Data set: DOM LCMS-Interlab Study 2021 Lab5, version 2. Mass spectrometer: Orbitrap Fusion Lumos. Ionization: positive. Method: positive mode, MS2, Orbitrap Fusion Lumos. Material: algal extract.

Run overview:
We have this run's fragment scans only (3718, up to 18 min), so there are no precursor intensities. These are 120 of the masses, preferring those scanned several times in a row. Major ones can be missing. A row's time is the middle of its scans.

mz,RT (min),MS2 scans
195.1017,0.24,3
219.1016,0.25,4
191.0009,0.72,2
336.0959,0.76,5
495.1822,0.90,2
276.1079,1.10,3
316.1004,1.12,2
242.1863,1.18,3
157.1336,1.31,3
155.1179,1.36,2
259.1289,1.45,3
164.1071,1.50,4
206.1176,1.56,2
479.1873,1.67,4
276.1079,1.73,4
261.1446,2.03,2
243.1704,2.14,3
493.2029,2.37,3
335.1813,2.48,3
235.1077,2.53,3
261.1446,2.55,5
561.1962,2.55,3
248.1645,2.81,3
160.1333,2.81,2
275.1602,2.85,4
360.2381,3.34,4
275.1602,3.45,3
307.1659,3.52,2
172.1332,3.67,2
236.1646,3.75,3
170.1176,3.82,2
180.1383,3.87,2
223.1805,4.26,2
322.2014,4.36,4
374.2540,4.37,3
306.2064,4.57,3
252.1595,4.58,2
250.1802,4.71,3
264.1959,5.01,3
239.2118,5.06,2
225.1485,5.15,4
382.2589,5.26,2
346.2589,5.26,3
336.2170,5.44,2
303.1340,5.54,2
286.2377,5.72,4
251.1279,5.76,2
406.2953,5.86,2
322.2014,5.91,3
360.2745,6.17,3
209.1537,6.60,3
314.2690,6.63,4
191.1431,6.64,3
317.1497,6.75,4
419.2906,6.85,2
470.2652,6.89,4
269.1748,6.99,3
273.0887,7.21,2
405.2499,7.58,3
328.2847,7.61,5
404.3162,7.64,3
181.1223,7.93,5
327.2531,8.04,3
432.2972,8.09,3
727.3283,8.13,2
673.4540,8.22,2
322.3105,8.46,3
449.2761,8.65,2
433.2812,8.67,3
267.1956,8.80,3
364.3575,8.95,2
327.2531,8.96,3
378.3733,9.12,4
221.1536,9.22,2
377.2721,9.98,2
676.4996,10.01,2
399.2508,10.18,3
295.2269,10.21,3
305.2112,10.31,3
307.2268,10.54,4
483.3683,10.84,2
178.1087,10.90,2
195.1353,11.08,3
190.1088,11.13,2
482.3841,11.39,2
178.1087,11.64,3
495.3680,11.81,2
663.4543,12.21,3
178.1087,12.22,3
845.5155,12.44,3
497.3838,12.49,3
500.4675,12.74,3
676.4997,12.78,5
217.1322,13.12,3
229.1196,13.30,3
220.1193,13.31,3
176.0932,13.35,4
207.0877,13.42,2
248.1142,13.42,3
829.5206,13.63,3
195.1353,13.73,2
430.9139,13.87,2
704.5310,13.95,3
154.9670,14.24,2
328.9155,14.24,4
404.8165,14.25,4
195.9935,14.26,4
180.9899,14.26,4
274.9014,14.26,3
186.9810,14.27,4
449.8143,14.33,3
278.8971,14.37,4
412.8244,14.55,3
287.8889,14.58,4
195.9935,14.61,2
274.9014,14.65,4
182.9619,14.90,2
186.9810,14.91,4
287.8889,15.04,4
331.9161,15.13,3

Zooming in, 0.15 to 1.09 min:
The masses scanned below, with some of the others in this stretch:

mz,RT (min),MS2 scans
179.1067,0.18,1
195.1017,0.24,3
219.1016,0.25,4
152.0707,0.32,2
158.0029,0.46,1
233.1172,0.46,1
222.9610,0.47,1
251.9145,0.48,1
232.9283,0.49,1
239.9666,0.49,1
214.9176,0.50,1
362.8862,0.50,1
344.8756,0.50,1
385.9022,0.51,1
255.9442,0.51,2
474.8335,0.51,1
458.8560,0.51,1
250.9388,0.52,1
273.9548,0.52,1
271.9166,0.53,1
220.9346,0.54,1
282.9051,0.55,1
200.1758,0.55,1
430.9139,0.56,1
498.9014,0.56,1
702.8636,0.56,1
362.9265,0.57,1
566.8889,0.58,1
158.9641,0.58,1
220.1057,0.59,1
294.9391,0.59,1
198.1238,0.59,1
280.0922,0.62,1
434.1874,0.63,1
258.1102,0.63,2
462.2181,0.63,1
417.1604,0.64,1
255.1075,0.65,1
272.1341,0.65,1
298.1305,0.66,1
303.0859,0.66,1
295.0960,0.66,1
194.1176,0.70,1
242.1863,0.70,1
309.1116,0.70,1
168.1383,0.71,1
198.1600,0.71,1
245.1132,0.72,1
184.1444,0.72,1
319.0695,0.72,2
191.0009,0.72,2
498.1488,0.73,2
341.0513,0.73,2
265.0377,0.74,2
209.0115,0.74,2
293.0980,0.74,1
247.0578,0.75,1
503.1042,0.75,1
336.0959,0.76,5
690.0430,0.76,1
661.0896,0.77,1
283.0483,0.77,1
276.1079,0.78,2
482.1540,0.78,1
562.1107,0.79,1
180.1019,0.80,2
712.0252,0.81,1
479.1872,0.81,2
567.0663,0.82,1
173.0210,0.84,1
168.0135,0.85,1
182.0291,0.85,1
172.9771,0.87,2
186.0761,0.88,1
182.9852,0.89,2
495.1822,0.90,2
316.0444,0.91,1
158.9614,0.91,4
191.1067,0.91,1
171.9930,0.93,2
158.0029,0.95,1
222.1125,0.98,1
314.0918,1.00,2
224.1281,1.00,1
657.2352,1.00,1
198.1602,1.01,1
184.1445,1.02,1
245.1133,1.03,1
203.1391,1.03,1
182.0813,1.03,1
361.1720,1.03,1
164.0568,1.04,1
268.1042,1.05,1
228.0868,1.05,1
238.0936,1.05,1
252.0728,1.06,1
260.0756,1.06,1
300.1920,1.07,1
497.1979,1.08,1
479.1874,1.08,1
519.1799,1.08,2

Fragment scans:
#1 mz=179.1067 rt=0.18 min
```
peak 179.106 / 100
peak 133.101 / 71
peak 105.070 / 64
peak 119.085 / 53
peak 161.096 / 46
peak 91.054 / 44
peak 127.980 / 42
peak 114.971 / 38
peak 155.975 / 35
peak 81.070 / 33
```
Ion C11H15O2+, likely [M+H]+ of C11H14O2; structure open. (p = 0.72).
Candidates, with the chance of each:
Loliolide, CC1(C)CC(O)CC2(C)OC(=O)C=C12 as [M+H-H2O]+, p=0.19
4a,7-dimethyl-6,8a-dihydro-5H-chromen-2-one, CC1=CC2OC(=O)C=CC2(C)CC1 as [M+H]+, p=0.04
not listed, p=0.77
Peaks:
m/z 81.070 C6H9+ loss of C5H6O2
m/z 91.054 C7H7+ loss of C4H8O2
m/z 105.070 C8H9+ loss of C3H6O2
m/z 119.085 C9H11+ loss of C2H4O2
m/z 133.101 C10H13+ loss of CH2O2
m/z 161.096 C11H13O+ loss of H2O
m/z 179.106 precursor

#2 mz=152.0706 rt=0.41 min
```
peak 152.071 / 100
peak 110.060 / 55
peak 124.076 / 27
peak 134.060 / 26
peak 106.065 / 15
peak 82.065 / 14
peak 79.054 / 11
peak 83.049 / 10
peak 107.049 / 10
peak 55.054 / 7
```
The ion is C8H10NO2+. (p = 0.99).
Peaks:
m/z 55.054 C4H7+ loss of C4H3NO2
m/z 79.054 C6H7+ loss of C2H3NO2
m/z 82.065 C5H8N+ loss of C3H2O2
m/z 83.049 C5H7O+ loss of C3H3NO
m/z 106.065 C7H8N+ loss of CH2O2
m/z 107.049 C7H7O+ loss of CH3NO
m/z 110.060 C6H8NO+ loss of C2H2O
m/z 124.076 C7H10NO+ loss of CO
m/z 134.060 C8H8NO+ loss of H2O
m/z 152.071 precursor

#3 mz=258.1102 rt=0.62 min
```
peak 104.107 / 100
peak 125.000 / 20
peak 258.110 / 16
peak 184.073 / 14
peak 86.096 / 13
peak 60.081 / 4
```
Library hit: Glycero-3-phosphocholine; C8H20NO6P; [M+H]+; O=P([O-])(OCC[N+](C)(C)C)OCC(O)CO. (Lipids and lipid-like molecules > Glycerophospholipids).
Peaks:
m/z 60.081 C3H10N+
m/z 86.096 C5H12N+
m/z 104.107 C5H14NO+
m/z 125.000 C2H6O4P+
m/z 184.073 C5H15NO4P+ loss of C3H6O2
m/z 258.110 precursor

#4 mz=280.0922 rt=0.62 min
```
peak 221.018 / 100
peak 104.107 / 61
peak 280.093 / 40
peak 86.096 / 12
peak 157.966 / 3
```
Appears at about the same time as scan 3, and together they fit one molecule, C8H20NO6P, as [M+H]+ there and [M+Na]+ here. Best structure, with high confidence: Glycero-3-phosphocholine, C[N+](C)(C)CCOP(=O)([O-])OCC(O)CO (C8H20NO6P, [M+Na]+). (p = 0.98). Class: Glycerophospholipids.
Candidates for C8H20NO6P [M+Na]+, with the chance of each:
Glycero-3-phosphocholine, C[N+](C)(C)CCOP(=O)([O-])OCC(O)CO, p=0.98
not listed, p=0.02
Peaks:
m/z 86.096 C5H12N+
m/z 104.107 C5H14NO+ choline
m/z 221.018 C5H11NaO6P+ (piece *CCOP(=O)([O-])OCC(O)CO)
m/z 280.093 precursor

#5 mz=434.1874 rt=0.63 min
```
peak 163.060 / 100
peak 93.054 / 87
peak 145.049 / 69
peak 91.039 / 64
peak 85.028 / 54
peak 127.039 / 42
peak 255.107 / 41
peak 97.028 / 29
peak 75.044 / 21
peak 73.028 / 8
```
Ion C15H32NO13+, likely [M+NH4]+ of C15H28O13; structure open. (p = 0.99). Class: Glycerolipids.
Candidates for C15H28O13 [M+NH4]+, with the chance of each:
OCC(O)COC1OC(COC2OC(CO)C(O)C(O)C2O)C(O)C(O)C1O, p=0.09
OCC1OC(OCC(O)COC2OC(CO)C(O)C(O)C2O)C(O)C(O)C1O, p=0.05
2-(D-glucopyranosyloxy)-3-hydroxypropyl D-galactopyranoside, OCC(COC1OC(CO)C(O)C(O)C1O)OC1OC(CO)C(O)C(O)C1O, p=0.04
not listed, p=0.82
Peaks:
m/z 73.028 C3H5O2+
m/z 75.044 C3H7O2+
m/z 85.028 C4H5O2+
m/z 91.039 C3H7O3+
m/z 93.054 C3H9O3+
m/z 97.028 C5H5O2+
m/z 127.039 C6H7O3+
m/z 145.049 C6H9O4+
m/z 163.060 C6H11O5+
m/z 255.107 C9H19O8+

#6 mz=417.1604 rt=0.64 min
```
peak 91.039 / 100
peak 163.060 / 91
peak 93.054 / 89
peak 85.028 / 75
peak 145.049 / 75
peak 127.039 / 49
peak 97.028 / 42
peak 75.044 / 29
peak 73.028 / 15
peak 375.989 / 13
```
Elutes with scan 5, and the two masses fit one molecule, C15H28O13, as [M+NH4]+ there and [M+H]+ here. The ion is then C15H29O13+.
Peaks:
m/z 73.028 C3H5O2+
m/z 75.044 C3H7O2+
m/z 85.028 C4H5O2+
m/z 91.039 C3H7O3+
m/z 93.054 C3H9O3+
m/z 97.028 C5H5O2+
m/z 127.039 C6H7O3+
m/z 145.049 C6H9O4+
m/z 163.060 C6H11O5+

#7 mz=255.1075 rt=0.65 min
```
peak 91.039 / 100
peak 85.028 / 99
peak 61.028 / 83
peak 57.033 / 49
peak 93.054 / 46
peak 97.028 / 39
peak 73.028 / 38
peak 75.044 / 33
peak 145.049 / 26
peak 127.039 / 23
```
Ion C9H19O8+, likely [M+H]+ of C9H18O8; structure open. (p = 1.00). Class: Glycerolipids.
Candidates for C9H18O8 [M+H]+, with the chance of each:
OCC(O)COC1OC(CO)C(O)C(O)C1O, p=0.45
2-(alpha-galactosyl)glycerol, OCC(CO)OC1OC(CO)C(O)C(O)C1O, p=0.22
OCC(CO)OC1(O)COC(CO)C(O)C1O, p=0.05
not listed, p=0.28
Peaks:
m/z 57.033 C3H5O+
m/z 61.028 C2H5O2+
m/z 73.028 C3H5O2+
m/z 75.044 C3H7O2+
m/z 85.028 C4H5O2+
m/z 91.039 C3H7O3+
m/z 93.054 C3H9O3+
m/z 97.028 C5H5O2+
m/z 127.039 C6H7O3+
m/z 145.049 C6H9O4+

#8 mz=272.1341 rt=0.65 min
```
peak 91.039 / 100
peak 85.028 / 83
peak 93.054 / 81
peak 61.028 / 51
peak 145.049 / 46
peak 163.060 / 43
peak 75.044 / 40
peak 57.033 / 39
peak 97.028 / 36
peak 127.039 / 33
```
Comes out with scan 7, and together they fit one molecule, C9H18O8, as [M+H]+ there and [M+NH4]+ here. Tentatively 2-(alpha-galactosyl)glycerol, OCC(CO)OC1OC(CO)C(O)C(O)C1O or a related isomer (C9H18O8, [M+NH4]+). (p = 0.62). Class: Glycerolipids.
Peaks:
m/z 57.033 C3H5O+
m/z 61.028 C2H5O2+
m/z 75.044 C3H7O2+
m/z 85.028 C4H5O2+
m/z 91.039 C3H7O3+
m/z 93.054 C3H9O3+
m/z 97.028 C5H5O2+
m/z 127.039 C6H7O3+
m/z 145.049 C6H9O4+
m/z 163.060 C6H11O5+

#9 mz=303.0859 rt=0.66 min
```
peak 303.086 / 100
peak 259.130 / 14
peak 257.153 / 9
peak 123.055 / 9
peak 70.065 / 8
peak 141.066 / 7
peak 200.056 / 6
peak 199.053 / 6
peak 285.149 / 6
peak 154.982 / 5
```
Low-mass fragments fit 141.066 C6H9N2O2+, 123.055 C6H7N2O+, 70.065 C4H8N+. Possible markers: 70.065 (proline immonium). No formula scored well. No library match.

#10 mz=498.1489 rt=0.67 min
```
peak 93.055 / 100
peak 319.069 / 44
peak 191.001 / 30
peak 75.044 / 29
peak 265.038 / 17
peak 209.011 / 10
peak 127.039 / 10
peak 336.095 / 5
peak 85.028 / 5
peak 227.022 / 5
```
Ion C15H32NO15S+, likely [M+NH4]+ of C15H28O15S; structure open. (p = 0.92). Class: Glycerolipids.
Peaks:
m/z 75.044 C3H7O2+
m/z 85.028 C4H5O2+
m/z 93.055 C3H9O3+
m/z 127.039 C6H7O3+
m/z 191.001 C6H7O5S+
m/z 209.011 C6H9O6S+
m/z 227.022 C6H11O7S+
m/z 265.038 C9H13O7S+
m/z 319.069 C9H19O10S+
m/z 336.095 C9H22NO10S+

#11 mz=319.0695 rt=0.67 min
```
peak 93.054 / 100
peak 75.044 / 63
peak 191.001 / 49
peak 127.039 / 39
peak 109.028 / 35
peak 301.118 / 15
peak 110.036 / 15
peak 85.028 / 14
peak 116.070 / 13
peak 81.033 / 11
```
Ion C9H19O10S+, likely [M+H]+ of C9H18O10S; structure open. (p = 0.95). Class: Glycerolipids.
Candidates for C9H18O10S [M+H]+, with the chance of each:
O=S(=O)(O)CC1OC(OCC(O)CO)C(O)C(O)C1O, p=0.48
O=S(=O)(O)CC1OC(OC(CO)CO)C(O)C(O)C1O, p=0.12
not listed, p=0.40
Peaks:
m/z 75.044 C3H7O2+
m/z 81.033 C5H5O+
m/z 85.028 C4H5O2+
m/z 93.054 C3H9O3+
m/z 109.028 C6H5O2+
m/z 110.036 C6H6O2+•
m/z 127.039 C6H7O3+
m/z 191.001 C6H7O5S+

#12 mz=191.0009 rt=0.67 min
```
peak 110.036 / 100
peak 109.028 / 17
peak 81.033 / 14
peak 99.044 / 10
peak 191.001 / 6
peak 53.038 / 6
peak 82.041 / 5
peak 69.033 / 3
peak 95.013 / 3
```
The ion is C6H7O5S+. (p = 0.98).
Peaks:
m/z 53.038 C4H5+
m/z 81.033 C5H5O+
m/z 99.044 C5H7O2+ loss of CO3S
m/z 109.028 C6H5O2+ loss of H2O3S
m/z 110.036 C6H6O2+•
m/z 191.001 precursor

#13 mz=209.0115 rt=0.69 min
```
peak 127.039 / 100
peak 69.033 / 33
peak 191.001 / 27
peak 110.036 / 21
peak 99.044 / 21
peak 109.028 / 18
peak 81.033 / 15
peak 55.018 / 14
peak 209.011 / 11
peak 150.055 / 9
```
Best ion formula, uncertain: C6H9O6S+. (p = 0.75).
Peaks:
m/z 55.018 C3H3O+
m/z 69.033 C4H5O+
m/z 81.033 C5H5O+
m/z 99.044 C5H7O2+
m/z 109.028 C6H5O2+
m/z 110.036 C6H6O2+•
m/z 127.039 C6H7O3+ loss of H2O3S
m/z 191.001 C6H7O5S+ loss of H2O
m/z 209.011 precursor

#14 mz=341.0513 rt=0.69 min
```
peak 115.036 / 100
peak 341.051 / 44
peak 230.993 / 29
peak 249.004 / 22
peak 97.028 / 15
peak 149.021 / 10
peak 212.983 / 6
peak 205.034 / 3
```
Appears at about the same time as scan 11, and together they fit one molecule, C9H18O10S, as [M+H]+ there and [M+Na]+ here. Tentatively O=S(=O)(O)CC1OC(OCC(O)CO)C(O)C(O)C1O or a related isomer (C9H18O10S, [M+Na]+). (p = 0.70). Class: Glycerolipids.
Peaks:
m/z 97.028 C5H5O2+
m/z 115.036 C3H8NaO3+
m/z 249.004 C6H10NaO7S+ loss of C3H8O3
m/z 341.051 precursor

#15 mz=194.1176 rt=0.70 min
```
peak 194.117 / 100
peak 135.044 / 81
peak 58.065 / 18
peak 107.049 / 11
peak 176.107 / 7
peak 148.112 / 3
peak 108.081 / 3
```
Ion C11H16NO2+, likely [M]+ of C11H16NO2; structure open. (p = 0.85).
Candidates for C11H16NO2 [M]+, with the chance of each:
(4-carboxyphenyl)methyl-trimethylazanium, C[N+](C)(C)Cc1ccc(C(=O)O)cc1, p=0.56
(3-carboxyphenyl)methyl-trimethylazanium, C[N+](C)(C)Cc1cccc(C(=O)O)c1, p=0.06
not listed, p=0.38
Peaks:
m/z 58.065 C3H8N+
m/z 107.049 C7H7O+ loss of C4H9NO
m/z 135.044 C8H7O2+ loss of C3H9N
m/z 176.107 C11H14NO+ loss of H2O
m/z 194.117 precursor

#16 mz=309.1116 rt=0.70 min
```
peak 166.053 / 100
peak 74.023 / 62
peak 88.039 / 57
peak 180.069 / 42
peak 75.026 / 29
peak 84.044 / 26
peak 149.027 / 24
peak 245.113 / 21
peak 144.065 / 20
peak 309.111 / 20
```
The ion is C11H21N2O6S+. (p = 0.99). Class: Carboxylic acids and derivatives.
Peaks:
m/z 74.023 C2H4NO2+
m/z 84.044 C4H6NO+
m/z 88.039 C3H6NO2+
m/z 144.065 C6H10NO3+
m/z 149.027 C5H9O3S+
m/z 166.053 C5H12NO3S+
m/z 180.069 C6H14NO3S+
m/z 245.113 C10H17N2O5+ loss of CH4OS
m/z 309.111 precursor

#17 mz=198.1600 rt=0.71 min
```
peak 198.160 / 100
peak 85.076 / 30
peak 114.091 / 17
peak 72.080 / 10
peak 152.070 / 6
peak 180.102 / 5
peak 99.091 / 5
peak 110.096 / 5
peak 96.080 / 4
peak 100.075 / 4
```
Ion C10H20N3O+, likely [M+H]+ of C10H19N3O; structure open. (p = 0.77).
Peaks:
m/z 72.080 C4H10N+
m/z 85.076 C4H9N2+
m/z 96.080 C6H10N+
m/z 99.091 C5H11N2+ loss of C5H9NO
m/z 100.075 C5H10NO+ loss of C5H10N2
m/z 110.096 C7H12N+ loss of C3H8N2O
m/z 114.091 C6H12NO+ loss of C4H8N2
m/z 198.160 precursor

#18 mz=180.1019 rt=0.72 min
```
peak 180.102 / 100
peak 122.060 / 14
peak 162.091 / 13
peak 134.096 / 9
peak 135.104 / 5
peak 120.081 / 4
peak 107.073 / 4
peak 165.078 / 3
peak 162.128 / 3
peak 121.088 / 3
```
The ion is C10H14NO2+. (p = 1.00).
Peaks:
m/z 107.073 C7H9N+•
m/z 120.081 C8H10N+ loss of C2H4O2
m/z 121.088 C8H11N+•
m/z 122.060 C7H8NO+ loss of C3H6O
m/z 134.096 C9H12N+ loss of CH2O2
m/z 135.104 C9H13N+•
m/z 162.091 C10H12NO+ loss of H2O
m/z 165.078 C9H11NO2+•
m/z 180.102 precursor

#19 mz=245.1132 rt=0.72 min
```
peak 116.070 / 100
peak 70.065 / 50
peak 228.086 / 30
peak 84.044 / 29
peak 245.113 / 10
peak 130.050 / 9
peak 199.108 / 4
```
The ion is C10H17N2O5+. (p = 1.00). Class: Carboxylic acids and derivatives.
Peaks:
m/z 70.065 C4H8N+
m/z 84.044 C4H6NO+
m/z 116.070 C5H10NO2+
m/z 130.050 C5H8NO3+
m/z 228.086 C10H14NO5+ loss of NH3
m/z 245.113 precursor

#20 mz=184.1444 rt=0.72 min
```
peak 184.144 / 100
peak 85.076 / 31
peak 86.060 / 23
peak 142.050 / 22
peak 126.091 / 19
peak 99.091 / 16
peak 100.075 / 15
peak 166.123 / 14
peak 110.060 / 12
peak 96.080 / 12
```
Best ion formula, uncertain: C9H18N3O+. This spectrum alone may not be enough to confirm it. (p = 0.83).
Peaks:
m/z 85.076 C4H9N2+ loss of C5H9NO
m/z 86.060 C4H8NO+ loss of C5H10N2
m/z 96.080 C6H10N+ loss of C3H8N2O
m/z 99.091 C5H11N2+ loss of C4H7NO
m/z 100.075 C5H10NO+ loss of C4H8N2
m/z 110.060 C6H8NO+ loss of C3H10N2
m/z 126.091 C7H12NO+ loss of C2H6N2
m/z 184.144 precursor

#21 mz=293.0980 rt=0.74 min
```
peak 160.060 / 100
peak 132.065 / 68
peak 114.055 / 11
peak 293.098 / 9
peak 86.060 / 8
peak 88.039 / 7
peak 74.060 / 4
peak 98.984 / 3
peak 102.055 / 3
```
Putatively EDTA (C10H16N2O8, [M+H]+): C(C(=O)O)N(CCN(CC(=O)O)CC(=O)O)CC(=O)O. (Organic acids and derivatives > Carboxylic acids and derivatives).
Peaks:
m/z 74.060 C3H8NO+
m/z 86.060 C4H8NO+
m/z 88.039 C3H6NO2+
m/z 102.055 C4H8NO2+
m/z 114.055 C5H8NO2+
m/z 132.065 C5H10NO3+
m/z 160.060 C6H10NO4+ (piece *CCN(CC(=O)O)CC(=O)O)
m/z 293.098 precursor

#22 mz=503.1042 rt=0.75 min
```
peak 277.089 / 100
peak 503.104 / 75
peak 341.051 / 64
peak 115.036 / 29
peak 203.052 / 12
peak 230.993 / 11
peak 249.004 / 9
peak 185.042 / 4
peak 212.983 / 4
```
Comes out with scan 10, and together they fit one molecule, C15H28O15S, as [M+NH4]+ there and [M+Na]+ here. That would make the ion C15H28NaO15S+.
Peaks:
m/z 115.036 C3H8NaO3+
m/z 230.993 C6H8NaO6S+
m/z 249.004 C6H10NaO7S+
m/z 277.089 C9H18NaO8+
m/z 341.051 C9H18NaO10S+
m/z 503.104 precursor

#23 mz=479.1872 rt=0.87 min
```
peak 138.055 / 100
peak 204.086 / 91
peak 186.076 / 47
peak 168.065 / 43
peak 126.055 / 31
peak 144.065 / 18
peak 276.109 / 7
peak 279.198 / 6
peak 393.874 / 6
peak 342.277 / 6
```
[M+H-H2O]+ of C19H32N2O13; probably (NAG)(NAM)-None, CC(=O)NC1C(OC2C(CO)OC(O)C(NC(C)=O)C2OC(C)C(=O)O)OC(CO)C(O)C1O or a near isomer. (p = 0.81). Class: Organooxygen compounds.
Candidates, with the chance of each:
(NAG)(NAM)-None, CC(=O)NC1C(OC2C(CO)OC(O)C(NC(C)=O)C2OC(C)C(=O)O)OC(CO)C(O)C1O as [M+H-H2O]+, p=0.48
(NAG)(anNAM)-None, CC(=O)NC1C(OC2C3COC(O3)C(NC(C)=O)C2OC(C)C(=O)O)OC(CO)C(O)C1O as [M+H]+, p=0.07
beta-MurNAc-(1->4)-GlcpNAc, CC(=O)NC1C(O)OC(CO)C(OC2OC(CO)C(O)C(OC(C)C(=O)O)C2NC(C)=O)C1O as [M+H-H2O]+, p=0.07
CC(=O)NC1C(OC(=O)C(C)OC2C(O)C(CO)OC(O)C2NC(C)=O)OC(CO)C(O)C1O as [M+H-H2O]+, p=0.03
not listed, p=0.35
Peaks:
m/z 126.055 C6H8NO2+
m/z 138.055 C7H8NO2+
m/z 144.065 C6H10NO3+
m/z 168.065 C8H10NO3+
m/z 186.076 C8H12NO4+
m/z 204.086 C8H14NO5+

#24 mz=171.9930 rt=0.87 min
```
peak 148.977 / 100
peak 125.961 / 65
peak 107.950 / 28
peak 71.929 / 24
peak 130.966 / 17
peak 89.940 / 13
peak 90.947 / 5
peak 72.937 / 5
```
Likely inorganic or metal-containing ion. (p = 0.80)

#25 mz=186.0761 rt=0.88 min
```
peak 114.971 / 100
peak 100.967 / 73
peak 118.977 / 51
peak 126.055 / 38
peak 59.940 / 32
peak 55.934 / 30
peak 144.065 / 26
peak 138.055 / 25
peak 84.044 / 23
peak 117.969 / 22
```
The ion is C8H12NO4+. Some main peaks are unassigned, so the spectrum may be mixed.

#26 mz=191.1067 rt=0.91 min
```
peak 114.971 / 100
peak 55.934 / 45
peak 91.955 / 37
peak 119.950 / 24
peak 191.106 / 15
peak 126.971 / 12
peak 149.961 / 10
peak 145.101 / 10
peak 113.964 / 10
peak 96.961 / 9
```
Best ion formula, uncertain: C12H15O2+. Some main peaks are unassigned, so the spectrum may be mixed.

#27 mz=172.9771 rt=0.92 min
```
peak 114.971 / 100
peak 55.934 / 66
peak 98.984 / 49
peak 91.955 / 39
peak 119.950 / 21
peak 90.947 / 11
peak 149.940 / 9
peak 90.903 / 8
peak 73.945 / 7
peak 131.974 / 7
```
Likely inorganic or metal-containing ion. (p = 0.80)

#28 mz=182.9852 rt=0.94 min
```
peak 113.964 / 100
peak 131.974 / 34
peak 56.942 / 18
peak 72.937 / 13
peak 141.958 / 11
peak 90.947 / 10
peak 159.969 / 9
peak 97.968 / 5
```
Likely inorganic or metal-containing ion. (p = 0.80)

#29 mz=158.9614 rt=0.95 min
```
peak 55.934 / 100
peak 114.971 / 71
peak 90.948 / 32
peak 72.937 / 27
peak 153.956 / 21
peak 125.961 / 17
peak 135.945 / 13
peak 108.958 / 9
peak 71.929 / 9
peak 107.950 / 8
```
Likely salt cluster ion. (p = 0.80)

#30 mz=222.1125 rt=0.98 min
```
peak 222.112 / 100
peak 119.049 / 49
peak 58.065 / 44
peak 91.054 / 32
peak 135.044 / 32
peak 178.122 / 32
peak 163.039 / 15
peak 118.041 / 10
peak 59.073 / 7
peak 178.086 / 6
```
The ion is C12H16NO3+. (p = 0.99).
Peaks:
m/z 58.065 C3H8N+
m/z 91.054 C7H7+
m/z 118.041 C8H6O+•
m/z 119.049 C8H7O+
m/z 135.044 C8H7O2+ loss of C4H9NO
m/z 163.039 C9H7O3+ loss of C3H9N
m/z 178.086 C10H12NO2+ loss of C2H4O
m/z 178.122 C11H16NO+ loss of CO2
m/z 222.112 precursor

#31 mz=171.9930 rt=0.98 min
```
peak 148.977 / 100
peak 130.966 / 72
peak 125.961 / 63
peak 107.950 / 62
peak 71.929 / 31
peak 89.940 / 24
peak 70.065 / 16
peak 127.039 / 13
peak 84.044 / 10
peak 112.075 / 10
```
Likely inorganic or metal-containing ion. (p = 0.80)

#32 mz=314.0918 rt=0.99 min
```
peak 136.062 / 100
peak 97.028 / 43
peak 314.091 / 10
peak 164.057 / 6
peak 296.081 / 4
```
[M+H]+, C11H15N5O4S, CS(=O)CC1OC(n2cnc3c(N)ncnc32)C(O)C1O, 5'-Deoxy-5'-(methylsulfinyl)adenosine [level 2]. Compound class: Nucleosides, nucleotides, and analogues / 5'-deoxyribonucleosides.
Peaks:
m/z 97.028 C5H5O2+
m/z 136.062 C5H6N5+ protonated adenine
m/z 164.057 C6H6N5O+
m/z 314.091 precursor

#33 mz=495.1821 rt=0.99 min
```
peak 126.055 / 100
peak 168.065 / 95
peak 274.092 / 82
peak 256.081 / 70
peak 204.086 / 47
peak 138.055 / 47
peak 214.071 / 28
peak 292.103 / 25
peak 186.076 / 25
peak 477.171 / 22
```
The ion is C19H31N2O13+. (p = 0.99). Class: Organooxygen compounds.
Peaks:
m/z 126.055 C6H8NO2+
m/z 138.055 C7H8NO2+
m/z 168.065 C8H10NO3+
m/z 186.076 C8H12NO4+
m/z 204.086 C8H14NO5+
m/z 214.071 C9H12NO5+
m/z 256.081 C11H14NO6+
m/z 274.092 C11H16NO7+
m/z 292.103 C11H18NO8+
m/z 477.171 C19H29N2O12+ loss of H2O

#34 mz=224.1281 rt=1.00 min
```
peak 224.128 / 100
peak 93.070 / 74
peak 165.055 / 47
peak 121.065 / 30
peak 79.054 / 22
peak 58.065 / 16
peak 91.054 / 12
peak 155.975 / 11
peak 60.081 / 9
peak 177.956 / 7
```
The ion is C12H18NO3+. (p = 1.00).
Peaks:
m/z 58.065 C3H8N+
m/z 60.081 C3H10N+
m/z 79.054 C6H7+
m/z 91.054 C7H7+
m/z 93.070 C7H9+
m/z 121.065 C8H9O+
m/z 165.055 C9H9O3+ loss of C3H9N
m/z 224.128 precursor

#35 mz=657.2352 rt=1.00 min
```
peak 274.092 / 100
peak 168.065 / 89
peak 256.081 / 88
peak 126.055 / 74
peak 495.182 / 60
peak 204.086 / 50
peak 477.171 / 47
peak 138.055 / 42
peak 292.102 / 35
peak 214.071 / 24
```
The ion is C25H41N2O18+. (p = 1.00). Class: Organooxygen compounds.
Peaks:
m/z 126.055 C6H8NO2+
m/z 138.055 C7H8NO2+
m/z 168.065 C8H10NO3+
m/z 204.086 C8H14NO5+
m/z 214.071 C9H12NO5+
m/z 256.081 C11H14NO6+
m/z 274.092 C11H16NO7+
m/z 292.102 C11H18NO8+
m/z 477.171 C19H29N2O12+
m/z 495.182 C19H31N2O13+

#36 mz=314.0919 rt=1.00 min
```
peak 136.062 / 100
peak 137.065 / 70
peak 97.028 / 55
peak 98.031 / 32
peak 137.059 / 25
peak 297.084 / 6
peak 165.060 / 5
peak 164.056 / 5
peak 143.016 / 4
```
[M+H]+ of C11H15N5O4S; probably 5'-Deoxy-5'-(methylsulfinyl)adenosine, C[S+]([O-])CC1OC(n2cnc3c(N)ncnc32)C(O)C1O or a near isomer. (p = 0.71). Class: 5'-deoxyribonucleosides.
Candidates for C11H15N5O4S [M+H]+, with the chance of each:
5'-Deoxy-5'-(methylsulfinyl)adenosine, C[S+]([O-])CC1OC(n2cnc3c(N)ncnc32)C(O)C1O, p=0.36
not listed, p=0.64
Peaks:
m/z 97.028 C5H5O2+
m/z 136.062 C5H6N5+
m/z 137.059 C8H9O2+
m/z 164.056 C6H6N5O+

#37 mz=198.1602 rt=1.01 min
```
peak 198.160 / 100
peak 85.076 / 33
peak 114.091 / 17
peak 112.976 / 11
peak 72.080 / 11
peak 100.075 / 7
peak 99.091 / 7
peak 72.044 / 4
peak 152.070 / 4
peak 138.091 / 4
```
Ion C10H20N3O+, likely [M+H]+ of C10H19N3O; structure open. (p = 0.76).
Peaks:
m/z 72.044 C3H6NO+
m/z 72.080 C4H10N+
m/z 85.076 C4H9N2+
m/z 99.091 C5H11N2+ loss of C5H9NO
m/z 100.075 C5H10NO+ loss of C5H10N2
m/z 114.091 C6H12NO+ loss of C4H8N2
m/z 138.091 C8H12NO+ loss of C2H8N2
m/z 198.160 precursor

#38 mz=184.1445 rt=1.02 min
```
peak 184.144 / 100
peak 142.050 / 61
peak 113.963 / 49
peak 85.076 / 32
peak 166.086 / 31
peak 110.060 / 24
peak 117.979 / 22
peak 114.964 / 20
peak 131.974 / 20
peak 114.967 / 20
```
Best ion formula, uncertain: C9H18N3O+. This spectrum alone may not be enough to confirm it.

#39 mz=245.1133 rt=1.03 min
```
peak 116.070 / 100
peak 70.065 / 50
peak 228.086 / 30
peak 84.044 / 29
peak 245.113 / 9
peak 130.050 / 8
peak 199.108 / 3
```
[M+H]+ of C10H16N2O5; best candidate, uncertain: gamma-Glutamylproline, NC(CCC(=O)N1CCCC1C(=O)O)C(=O)O. (p = 0.62). Class: Carboxylic acids and derivatives.
Candidates for C10H16N2O5 [M+H]+, with the chance of each:
gamma-Glutamylproline, NC(CCC(=O)N1CCCC1C(=O)O)C(=O)O, p=0.62
Glu-Pro, NC(CCC(=O)O)C(=O)N1CCCC1C(=O)O, p=0.04
not listed, p=0.34
Peaks:
m/z 70.065 C4H8N+
m/z 84.044 C4H6NO+
m/z 116.070 C5H10NO2+
m/z 130.050 C5H8NO3+
m/z 228.086 C10H14NO5+ loss of NH3
m/z 245.113 precursor

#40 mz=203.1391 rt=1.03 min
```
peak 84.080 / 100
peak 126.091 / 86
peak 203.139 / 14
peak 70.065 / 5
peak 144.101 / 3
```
The ion is C9H19N2O3+. (p = 1.00).
Peaks:
m/z 70.065 C4H8N+
m/z 84.080 C5H10N+
m/z 126.091 C7H12NO+ loss of C2H7NO2
m/z 203.139 precursor

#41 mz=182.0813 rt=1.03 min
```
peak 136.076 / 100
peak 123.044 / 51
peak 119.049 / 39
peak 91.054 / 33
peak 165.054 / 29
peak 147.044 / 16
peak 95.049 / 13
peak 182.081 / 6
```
Tyrosine, C9H11NO3, [M+H]+, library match (level 2). SMILES NC(Cc1ccc(O)cc1)C(=O)O. Class: Organic acids and derivatives > Carboxylic acids and derivatives.
Peaks:
m/z 91.054 C7H7+ loss of C2H5NO3
m/z 95.049 C6H7O+ loss of C3H5NO2
m/z 119.049 C8H7O+ loss of CH5NO2
m/z 123.044 C7H7O2+ loss of C2H5NO
m/z 136.076 C8H10NO+ loss of CH2O2
m/z 147.044 C9H7O2+ loss of H2O + NH3
m/z 165.054 C9H9O3+ loss of NH3
m/z 182.081 precursor

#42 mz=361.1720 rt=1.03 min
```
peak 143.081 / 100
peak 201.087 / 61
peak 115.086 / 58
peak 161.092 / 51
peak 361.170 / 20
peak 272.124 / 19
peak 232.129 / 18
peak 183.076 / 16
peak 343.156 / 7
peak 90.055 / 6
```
Ion C14H25N4O7+, likely [M+H]+ of C14H24N4O7; structure open. (p = 0.99). Class: Carboxylic acids and derivatives.
Candidates for C14H24N4O7 [M+H]+, with the chance of each:
CC(NC(=O)C(C)NC(=O)C(C)NC(=O)CCC(N)C(=O)O)C(=O)O (in silico), p=0.15
not listed, p=0.85
Peaks:
m/z 90.055 C3H8NO2+
m/z 115.086 C5H11N2O+
m/z 143.081 C6H11N2O2+
m/z 161.092 C6H13N2O3+
m/z 183.076 C8H11N2O3+
m/z 201.087 C8H13N2O4+
m/z 232.129 C9H18N3O4+
m/z 272.124 C11H18N3O5+ loss of C3H7NO2
m/z 361.170 precursor

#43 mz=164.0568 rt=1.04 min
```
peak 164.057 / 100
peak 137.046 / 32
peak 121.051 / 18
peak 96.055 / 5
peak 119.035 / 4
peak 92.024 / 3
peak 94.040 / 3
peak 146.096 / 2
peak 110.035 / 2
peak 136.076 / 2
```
Putatively Pterin (C6H5N5O, [M+H]+): N=c1nc(O)c2nccnc2[nH]1. Belongs to Organoheterocyclic compounds > Pteridines and derivatives.
Peaks:
m/z 92.024 C4H2N3+ loss of C2H4N2O
m/z 94.040 C4H4N3+ loss of C2H2N2O
m/z 96.055 C4H6N3+ loss of C2N2O
m/z 110.035 C4H4N3O+ loss of C2H2N2
m/z 119.035 C5H3N4+ loss of CH3NO
m/z 121.051 C5H5N4+ loss of HNCO
m/z 137.046 C5H5N4O+ loss of HCN
m/z 164.057 precursor

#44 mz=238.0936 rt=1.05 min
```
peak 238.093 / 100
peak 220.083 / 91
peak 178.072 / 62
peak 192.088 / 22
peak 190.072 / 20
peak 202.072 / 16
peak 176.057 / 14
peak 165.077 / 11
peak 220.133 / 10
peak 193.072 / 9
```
Ion C9H12N5O3+, likely [M+H]+ of C9H11N5O3; structure open. (p = 0.95). Class: Pteridines and derivatives.
Candidates for C9H11N5O3 [M+H]+, with the chance of each:
Biopterin, CC(O)C(O)c1cnc2[nH]c(=N)nc(O)c2n1, p=0.25
2-amino-6-(2,3-dihydroxypropyl)-3H-pteridin-4-one, Nc1nc2ncc(CC(O)CO)nc2c(=O)[nH]1 (in silico), p=0.06
not listed, p=0.69
Peaks:
m/z 165.077 C7H9N4O+ loss of C2H3NO2
m/z 176.057 C7H6N5O+ loss of C2H6O2
m/z 178.072 C7H8N5O+ loss of C2H4O2
m/z 190.072 C8H8N5O+ loss of CH4O2
m/z 192.088 C8H10N5O+ loss of CH2O2
m/z 193.072 C8H9N4O2+ loss of CH3NO
m/z 202.072 C9H8N5O+ loss of 2 H2O
m/z 220.083 C9H10N5O2+ loss of H2O
m/z 238.093 precursor

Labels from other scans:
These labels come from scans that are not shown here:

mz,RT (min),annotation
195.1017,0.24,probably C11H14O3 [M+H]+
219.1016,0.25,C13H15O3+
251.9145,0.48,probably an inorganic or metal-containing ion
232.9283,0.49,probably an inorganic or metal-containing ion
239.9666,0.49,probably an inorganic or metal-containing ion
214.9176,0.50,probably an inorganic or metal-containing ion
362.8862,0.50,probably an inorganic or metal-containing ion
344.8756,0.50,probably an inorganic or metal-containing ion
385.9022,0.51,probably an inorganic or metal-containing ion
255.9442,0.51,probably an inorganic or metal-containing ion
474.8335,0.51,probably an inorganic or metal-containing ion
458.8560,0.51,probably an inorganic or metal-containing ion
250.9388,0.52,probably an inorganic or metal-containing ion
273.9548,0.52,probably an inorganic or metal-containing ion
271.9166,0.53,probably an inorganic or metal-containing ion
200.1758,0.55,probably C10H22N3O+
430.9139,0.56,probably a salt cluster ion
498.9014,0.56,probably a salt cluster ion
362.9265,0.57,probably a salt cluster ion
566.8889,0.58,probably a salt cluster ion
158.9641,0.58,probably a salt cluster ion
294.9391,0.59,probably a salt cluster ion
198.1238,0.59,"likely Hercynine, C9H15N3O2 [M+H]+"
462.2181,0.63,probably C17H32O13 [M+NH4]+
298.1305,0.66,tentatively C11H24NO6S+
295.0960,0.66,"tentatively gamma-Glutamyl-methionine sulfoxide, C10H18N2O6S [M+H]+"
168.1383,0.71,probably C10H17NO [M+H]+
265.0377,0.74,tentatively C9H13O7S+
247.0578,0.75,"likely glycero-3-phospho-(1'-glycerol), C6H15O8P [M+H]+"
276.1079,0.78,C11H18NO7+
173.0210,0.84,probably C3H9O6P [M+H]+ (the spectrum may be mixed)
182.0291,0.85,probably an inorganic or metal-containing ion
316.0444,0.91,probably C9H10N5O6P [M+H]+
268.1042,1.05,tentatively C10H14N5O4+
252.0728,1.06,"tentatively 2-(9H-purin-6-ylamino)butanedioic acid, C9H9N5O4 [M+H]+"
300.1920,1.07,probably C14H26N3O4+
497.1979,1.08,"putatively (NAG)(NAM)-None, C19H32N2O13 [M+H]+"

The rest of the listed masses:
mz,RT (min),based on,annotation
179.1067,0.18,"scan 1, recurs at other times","probably C11H14O2 [M+H]+ (perhaps background, or a peak's tail)"
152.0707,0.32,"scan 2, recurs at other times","C8H10NO2+ (perhaps background, or a peak's tail)"
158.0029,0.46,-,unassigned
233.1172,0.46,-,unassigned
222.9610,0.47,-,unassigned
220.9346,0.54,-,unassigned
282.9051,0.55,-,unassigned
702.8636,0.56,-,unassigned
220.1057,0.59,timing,probably [M+Na]+ of the molecule that gives 198.1238 (likely Hercynine)
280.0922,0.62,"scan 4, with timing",probably [M+Na]+ of the molecule that gives 258.1102 (putatively Glycero-3-phosphocholine)
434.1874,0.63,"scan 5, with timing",probably [M+NH4]+ of the molecule that gives 417.1604 (C15H28O13)
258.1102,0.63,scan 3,"putatively Glycero-3-phosphocholine, C8H20NO6P [M+H]+"
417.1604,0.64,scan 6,probably C15H28O13 [M+H]+
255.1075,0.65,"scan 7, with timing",probably [M+H]+ of the molecule that gives 272.1341 (tentatively 2-(alpha-galactosyl)glycerol or an isomer)
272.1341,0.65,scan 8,"tentatively 2-(alpha-galactosyl)glycerol or an isomer, C9H18O8 [M+NH4]+"
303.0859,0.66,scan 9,unassigned
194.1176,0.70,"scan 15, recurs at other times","probably C11H16NO2 [M]+ (perhaps background, or a peak's tail)"
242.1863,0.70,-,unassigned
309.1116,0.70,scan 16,C11H21N2O6S+
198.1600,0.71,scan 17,probably C10H19N3O [M+H]+
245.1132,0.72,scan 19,C10H17N2O5+
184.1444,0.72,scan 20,tentatively C9H18N3O+
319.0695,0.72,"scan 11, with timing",probably [M+H]+ of the molecule that gives 341.0513 (tentatively O=S(=O)(O)CC1OC(OCC(O)CO)C(O)C(O)C1O or an isomer)
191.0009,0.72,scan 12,C6H7O5S+
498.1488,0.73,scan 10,probably C15H28O15S [M+NH4]+
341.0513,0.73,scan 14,"tentatively O=S(=O)(O)CC1OC(OCC(O)CO)C(O)C(O)C1O or an isomer, C9H18O10S [M+Na]+"
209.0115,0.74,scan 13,tentatively C6H9O6S+
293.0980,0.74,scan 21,"putatively EDTA, C10H16N2O8 [M+H]+, usually a lab contaminant"
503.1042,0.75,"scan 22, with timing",probably [M+Na]+ of the molecule that gives 498.1488 (C15H28O15S)
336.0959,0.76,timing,probably [M+NH4]+ of the molecule that gives 341.0513 (tentatively O=S(=O)(O)CC1OC(OCC(O)CO)C(O)C(O)C1O or an isomer)
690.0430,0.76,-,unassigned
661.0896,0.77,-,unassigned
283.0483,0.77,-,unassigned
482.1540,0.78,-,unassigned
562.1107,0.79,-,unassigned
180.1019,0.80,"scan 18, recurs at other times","C10H14NO2+ (perhaps background, or a peak's tail)"
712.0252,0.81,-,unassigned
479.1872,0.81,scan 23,"likely (NAG)(NAM)-None or an isomer, C19H32N2O13 [M+H-H2O]+"
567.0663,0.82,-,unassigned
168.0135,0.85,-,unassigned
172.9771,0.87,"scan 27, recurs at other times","probably an inorganic or metal-containing ion (perhaps background, or a peak's tail)"
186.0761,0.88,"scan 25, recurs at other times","probably C8H12NO4+ (the spectrum may be mixed) (perhaps background, or a peak's tail)"
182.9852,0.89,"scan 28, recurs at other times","probably an inorganic or metal-containing ion (perhaps background, or a peak's tail)"
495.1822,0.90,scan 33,C19H31N2O13+
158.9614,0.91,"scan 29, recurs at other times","probably a salt cluster ion (perhaps background, or a peak's tail)"
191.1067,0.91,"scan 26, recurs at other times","tentatively C12H15O2+ (the spectrum may be mixed) (perhaps background, or a peak's tail)"
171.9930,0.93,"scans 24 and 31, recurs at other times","probably an inorganic or metal-containing ion (perhaps background, or a peak's tail)"
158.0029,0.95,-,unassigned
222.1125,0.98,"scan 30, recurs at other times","C12H16NO3+ (perhaps background, or a peak's tail)"
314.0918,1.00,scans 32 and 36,"putatively 5'-Deoxy-5'-(methylsulfinyl)adenosine, C11H15N5O4S [M+H]+"
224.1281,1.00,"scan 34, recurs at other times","C12H18NO3+ (perhaps background, or a peak's tail)"
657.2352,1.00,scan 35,C25H41N2O18+
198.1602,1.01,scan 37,probably C10H19N3O [M+H]+
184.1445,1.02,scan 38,tentatively C9H18N3O+
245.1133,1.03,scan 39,"tentatively gamma-Glutamylproline, C10H16N2O5 [M+H]+"
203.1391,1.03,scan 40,C9H19N2O3+
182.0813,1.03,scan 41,"putatively Tyrosine, C9H11NO3 [M+H]+"
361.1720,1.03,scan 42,probably C14H24N4O7 [M+H]+
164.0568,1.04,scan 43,"putatively Pterin, C6H5N5O [M+H]+"
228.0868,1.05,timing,probably [M+H-NH3]+ of the molecule that gives 245.1133 (tentatively gamma-Glutamylproline)
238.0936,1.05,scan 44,probably C9H11N5O3 [M+H]+
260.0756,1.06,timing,probably [M+Na]+ of the molecule that gives 238.0936 (C9H11N5O3)
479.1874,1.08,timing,probably [M+H-H2O]+ of the molecule that gives 497.1979 (putatively (NAG)(NAM)-None)
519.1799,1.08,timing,probably [M+Na]+ of the molecule that gives 497.1979 (putatively (NAG)(NAM)-None)

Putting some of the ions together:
- At 0.59 min, 2 masses probably come from one molecule, likely Hercynine (C9H15N3O2): 198.1238 [M+H]+ and 220.1057 [M+Na]+.
- At 0.63 min, 2 masses probably come from one molecule, putatively Glycero-3-phosphocholine (C8H20NO6P): 258.1102 [M+H]+ and 280.0922 [M+Na]+.
- At 0.64 min, 2 masses probably come from one molecule, C15H28O13: 417.1604 [M+H]+ and 434.1874 [M+NH4]+.
- At 0.65 min, 2 masses probably come from one molecule, tentatively 2-(alpha-galactosyl)glycerol or an isomer (C9H18O8): 272.1341 [M+NH4]+ and 255.1075 [M+H]+.
- At 0.73 min, 2 masses probably come from one molecule, C15H28O15S: 498.1488 [M+NH4]+ and 503.1042 [M+Na]+.
- At 0.73 min, 3 masses probably come from one molecule, tentatively O=S(=O)(O)CC1OC(OCC(O)CO)C(O)C(O)C1O or an isomer (C9H18O10S): 341.0513 [M+Na]+, 319.0695 [M+H]+ and 336.0959 [M+NH4]+.
- At 1.03 min, 2 masses probably come from one molecule, tentatively gamma-Glutamylproline (C10H16N2O5): 245.1133 [M+H]+ and 228.0868 [M+H-NH3]+.
- At 1.05 min, 2 masses probably come from one molecule, C9H11N5O3: 238.0936 [M+H]+ and 260.0756 [M+Na]+.
- At 1.08 min, 3 masses probably come from one molecule, putatively (NAG)(NAM)-None (C19H32N2O13): 497.1979 [M+H]+, 519.1799 [M+Na]+ and 479.1874 [M+H-H2O]+.